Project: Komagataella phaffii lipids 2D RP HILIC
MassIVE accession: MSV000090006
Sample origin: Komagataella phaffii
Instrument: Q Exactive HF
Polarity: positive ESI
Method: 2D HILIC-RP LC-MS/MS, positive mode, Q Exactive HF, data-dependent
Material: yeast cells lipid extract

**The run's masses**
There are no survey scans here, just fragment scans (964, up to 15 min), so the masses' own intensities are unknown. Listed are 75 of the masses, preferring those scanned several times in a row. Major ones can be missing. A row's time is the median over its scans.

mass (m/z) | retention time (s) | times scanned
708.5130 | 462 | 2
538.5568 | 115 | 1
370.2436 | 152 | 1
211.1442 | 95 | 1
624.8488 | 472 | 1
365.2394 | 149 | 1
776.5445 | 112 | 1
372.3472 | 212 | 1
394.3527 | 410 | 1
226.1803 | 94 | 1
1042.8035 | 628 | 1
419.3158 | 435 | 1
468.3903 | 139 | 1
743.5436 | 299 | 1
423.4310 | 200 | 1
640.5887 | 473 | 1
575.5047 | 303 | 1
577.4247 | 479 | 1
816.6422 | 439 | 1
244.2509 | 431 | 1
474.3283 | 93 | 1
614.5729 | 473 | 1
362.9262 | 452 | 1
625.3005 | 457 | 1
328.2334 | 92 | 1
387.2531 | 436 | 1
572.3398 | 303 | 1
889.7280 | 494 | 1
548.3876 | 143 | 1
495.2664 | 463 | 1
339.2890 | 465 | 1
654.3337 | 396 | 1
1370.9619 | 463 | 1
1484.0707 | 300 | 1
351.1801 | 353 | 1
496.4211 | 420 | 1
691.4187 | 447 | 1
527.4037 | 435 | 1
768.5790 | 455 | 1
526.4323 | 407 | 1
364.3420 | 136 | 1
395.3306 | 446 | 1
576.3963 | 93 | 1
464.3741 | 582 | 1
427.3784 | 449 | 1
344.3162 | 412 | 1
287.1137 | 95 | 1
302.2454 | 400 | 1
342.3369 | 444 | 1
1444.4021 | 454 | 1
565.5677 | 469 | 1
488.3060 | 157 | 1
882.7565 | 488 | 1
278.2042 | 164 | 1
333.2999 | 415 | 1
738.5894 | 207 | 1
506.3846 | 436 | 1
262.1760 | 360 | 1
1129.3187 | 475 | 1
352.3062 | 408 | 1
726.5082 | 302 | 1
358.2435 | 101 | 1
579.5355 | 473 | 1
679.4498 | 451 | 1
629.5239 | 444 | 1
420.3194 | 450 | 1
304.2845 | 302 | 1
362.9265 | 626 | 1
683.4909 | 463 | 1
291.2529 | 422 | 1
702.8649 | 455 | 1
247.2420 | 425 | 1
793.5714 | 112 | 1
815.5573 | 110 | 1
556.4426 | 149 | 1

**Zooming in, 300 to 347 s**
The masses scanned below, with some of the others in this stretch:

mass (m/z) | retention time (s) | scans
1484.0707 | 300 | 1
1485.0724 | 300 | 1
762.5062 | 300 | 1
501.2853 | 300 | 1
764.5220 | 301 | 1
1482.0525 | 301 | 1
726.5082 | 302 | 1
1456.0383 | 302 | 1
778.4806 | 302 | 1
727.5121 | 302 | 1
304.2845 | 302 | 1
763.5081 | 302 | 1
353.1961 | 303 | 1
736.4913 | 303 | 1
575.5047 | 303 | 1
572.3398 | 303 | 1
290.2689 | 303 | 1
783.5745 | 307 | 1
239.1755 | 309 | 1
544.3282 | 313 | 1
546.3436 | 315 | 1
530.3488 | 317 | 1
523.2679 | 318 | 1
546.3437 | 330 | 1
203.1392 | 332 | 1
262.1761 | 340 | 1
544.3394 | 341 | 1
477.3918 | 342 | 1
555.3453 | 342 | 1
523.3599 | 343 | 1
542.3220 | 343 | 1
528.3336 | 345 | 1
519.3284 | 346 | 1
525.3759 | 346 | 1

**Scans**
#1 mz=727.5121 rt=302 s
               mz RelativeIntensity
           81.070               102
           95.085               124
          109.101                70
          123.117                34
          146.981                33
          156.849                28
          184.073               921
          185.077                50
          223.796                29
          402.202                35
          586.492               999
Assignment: Ion formula C40H73NO8P+; adduct and structure open. Confidence 0.92. Class: Glycerophospholipids. The selected precursor is its M+1 isotope peak.

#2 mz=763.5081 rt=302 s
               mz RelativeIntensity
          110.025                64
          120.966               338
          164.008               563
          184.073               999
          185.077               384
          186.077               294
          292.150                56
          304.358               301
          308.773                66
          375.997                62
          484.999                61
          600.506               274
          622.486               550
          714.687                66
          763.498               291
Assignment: Best ion formula, uncertain: C41H74NNaO8P+. The selected precursor is its M+1 isotope peak. Confidence 0.72.

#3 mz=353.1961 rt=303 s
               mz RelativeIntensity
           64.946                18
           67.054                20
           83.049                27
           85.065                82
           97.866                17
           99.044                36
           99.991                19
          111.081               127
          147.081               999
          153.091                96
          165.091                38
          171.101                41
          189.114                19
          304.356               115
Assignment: Fragments: 153.091 C9H13O2+, 147.081 C10H11O+, 111.081 C7H11O+. Likely formula C19H28O6 ([M+H]+, ion C19H29O6+). Confidence 0.88.

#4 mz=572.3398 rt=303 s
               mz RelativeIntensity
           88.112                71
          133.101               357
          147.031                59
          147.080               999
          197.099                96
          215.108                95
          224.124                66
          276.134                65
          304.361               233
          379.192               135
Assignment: Small ions: 133.101 C10H13+, 88.112 C5H14N+.

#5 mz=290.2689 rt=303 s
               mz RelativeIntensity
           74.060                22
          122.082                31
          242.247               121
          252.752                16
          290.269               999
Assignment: Fragment formulas: 242.247 C15H32NO+, 122.082 C4H12NO3+. [M+H]+ of C16H35NO3; a weak lead is N,N-bis(2-hydroxyethyl)dodecan-1-amine oxide, CCCCCCCCCCCC[N+]([O-])(CCO)CCO or something close to it. Confidence 0.60. Class: Organonitrogen compounds.

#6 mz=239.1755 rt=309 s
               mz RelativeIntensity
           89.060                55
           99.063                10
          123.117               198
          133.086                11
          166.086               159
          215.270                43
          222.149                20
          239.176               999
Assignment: Assigned ions: 222.149 C13H20NO2+, 166.086 C9H12NO2+, 123.117 C9H15+. [M+H]+ of C13H22N2O2; best candidate, uncertain: 1-(2,2,6,6-tetramethylpiperidin-4-yl)pyrrolidine-2,5-dione, CC1(C)CC(N2C(=O)CCC2=O)CC(C)(C)N1. Confidence 0.52.
Possible structures for C13H22N2O2 [M+H]+ (probability): 52% 1-(2,2,6,6-tetramethylpiperidin-4-yl)pyrrolidine-2,5-dione, CC1(C)CC(N2C(=O)CCC2=O)CC(C)(C)N1; 48% none of these

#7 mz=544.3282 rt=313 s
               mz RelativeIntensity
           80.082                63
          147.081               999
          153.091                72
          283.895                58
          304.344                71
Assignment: Candidate ion formulas, none certain: C31H46NO7+, score 0.38.

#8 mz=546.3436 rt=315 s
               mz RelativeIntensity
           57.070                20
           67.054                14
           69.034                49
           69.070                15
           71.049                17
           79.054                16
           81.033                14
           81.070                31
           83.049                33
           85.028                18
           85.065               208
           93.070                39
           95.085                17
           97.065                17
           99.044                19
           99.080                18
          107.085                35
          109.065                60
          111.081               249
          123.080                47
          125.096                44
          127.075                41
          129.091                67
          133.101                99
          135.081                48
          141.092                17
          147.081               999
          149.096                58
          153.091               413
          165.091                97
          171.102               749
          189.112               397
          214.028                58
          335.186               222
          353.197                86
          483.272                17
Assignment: Assigned product ions: 335.186 C19H27O5+, 189.112 C9H17O4+, 171.102 C9H15O3+, 153.091 C9H13O2+, 147.081 C10H11O+, 111.081 C7H11O+. Best ion formula, uncertain: C31H48NO7+. Confidence 0.57.

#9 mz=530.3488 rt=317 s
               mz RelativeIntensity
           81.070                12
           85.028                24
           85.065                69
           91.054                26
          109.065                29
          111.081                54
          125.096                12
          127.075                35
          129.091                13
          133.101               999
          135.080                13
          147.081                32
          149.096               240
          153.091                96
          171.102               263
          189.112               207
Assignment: Assigned ions: 171.102 C9H15O3+, 149.096 C10H13O+, 133.101 C10H13+. Likely formula C31H44O6 ([M+NH4]+, ion C31H48NO6+). Confidence 0.89. Class: Benzene and substituted derivatives.

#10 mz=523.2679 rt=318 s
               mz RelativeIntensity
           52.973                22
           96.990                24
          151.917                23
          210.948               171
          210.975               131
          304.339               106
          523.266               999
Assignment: Best ion formula, uncertain: C29H40NaO7+. Another ion of the same compound would help confirm this.

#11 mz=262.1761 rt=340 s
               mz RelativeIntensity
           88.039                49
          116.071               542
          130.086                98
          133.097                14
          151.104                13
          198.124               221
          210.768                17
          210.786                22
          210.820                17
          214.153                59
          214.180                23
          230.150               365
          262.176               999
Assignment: Assigned ions: 230.150 C10H20N3O3+, 198.124 C9H16N3O2+, 130.086 C6H12NO2+, 116.071 C5H10NO2+. Likely formula C11H23N3O4 ([M+H]+, ion C11H24N3O4+). Confidence 0.71.

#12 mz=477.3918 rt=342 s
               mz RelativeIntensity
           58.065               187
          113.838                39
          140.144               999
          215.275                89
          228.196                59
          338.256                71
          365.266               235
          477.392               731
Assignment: Small ions: 140.144 C9H18N+, 58.065 C3H8N+.

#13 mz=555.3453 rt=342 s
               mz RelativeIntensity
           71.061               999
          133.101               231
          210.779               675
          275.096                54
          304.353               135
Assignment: Small ions: 133.101 C10H13+, 71.061 C3H7N2+.

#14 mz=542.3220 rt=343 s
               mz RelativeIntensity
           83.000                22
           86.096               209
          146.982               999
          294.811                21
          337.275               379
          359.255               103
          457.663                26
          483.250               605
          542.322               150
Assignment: Fragment formulas: 483.250 C23H41NaO7P+, 337.275 C21H37O3+, 146.982 C2H5NaO4P+, 86.096 C5H12N+. Likely formula C26H50NO7P ([M+Na]+, ion C26H50NNaO7P+). Confidence 0.96. Class: Glycerophospholipids.

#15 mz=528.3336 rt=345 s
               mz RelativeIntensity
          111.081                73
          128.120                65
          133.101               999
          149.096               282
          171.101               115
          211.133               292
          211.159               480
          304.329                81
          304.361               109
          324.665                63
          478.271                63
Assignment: Small ions: 149.096 C10H13O+, 133.101 C10H13+, 111.081 C7H11O+.

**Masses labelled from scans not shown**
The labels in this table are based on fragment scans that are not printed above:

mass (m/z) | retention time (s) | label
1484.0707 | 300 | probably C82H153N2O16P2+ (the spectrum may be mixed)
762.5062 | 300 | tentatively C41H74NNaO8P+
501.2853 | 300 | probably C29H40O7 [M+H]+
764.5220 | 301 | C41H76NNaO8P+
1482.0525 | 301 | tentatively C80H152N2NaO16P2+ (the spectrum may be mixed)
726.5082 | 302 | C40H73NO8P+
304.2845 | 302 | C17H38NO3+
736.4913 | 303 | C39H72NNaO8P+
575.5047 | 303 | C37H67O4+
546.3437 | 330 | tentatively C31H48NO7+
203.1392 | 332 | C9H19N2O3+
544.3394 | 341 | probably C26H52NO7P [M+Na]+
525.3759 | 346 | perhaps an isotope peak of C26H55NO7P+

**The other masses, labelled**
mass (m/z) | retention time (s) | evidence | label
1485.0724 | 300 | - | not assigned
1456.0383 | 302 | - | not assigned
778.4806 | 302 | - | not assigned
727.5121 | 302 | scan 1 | perhaps an isotope peak of C40H73NO8P+
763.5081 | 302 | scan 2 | perhaps an isotope peak of C41H74NNaO8P+
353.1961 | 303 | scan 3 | probably C19H28O6 [M+H]+
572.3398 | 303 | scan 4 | not assigned
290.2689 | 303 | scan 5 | tentatively N,N-bis(2-hydroxyethyl)dodecan-1-amine oxide or an isomer, C16H35NO3 [M+H]+, usually a lab contaminant
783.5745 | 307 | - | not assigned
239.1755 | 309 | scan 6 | tentatively 1-(2,2,6,6-tetramethylpiperidin-4-yl)pyrrolidine-2,5-dione, C13H22N2O2 [M+H]+, usually a lab contaminant
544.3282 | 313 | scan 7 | not assigned
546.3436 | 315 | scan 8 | tentatively C31H48NO7+
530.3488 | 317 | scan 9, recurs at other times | probably C31H44O6 [M+NH4]+ (perhaps background, or a peak's tail)
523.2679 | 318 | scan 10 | tentatively C29H40NaO7+
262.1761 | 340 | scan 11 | probably C11H23N3O4 [M+H]+
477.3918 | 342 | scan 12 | not assigned
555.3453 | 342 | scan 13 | not assigned
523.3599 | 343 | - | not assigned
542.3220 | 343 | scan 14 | probably C26H50NO7P [M+Na]+
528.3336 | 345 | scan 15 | not assigned
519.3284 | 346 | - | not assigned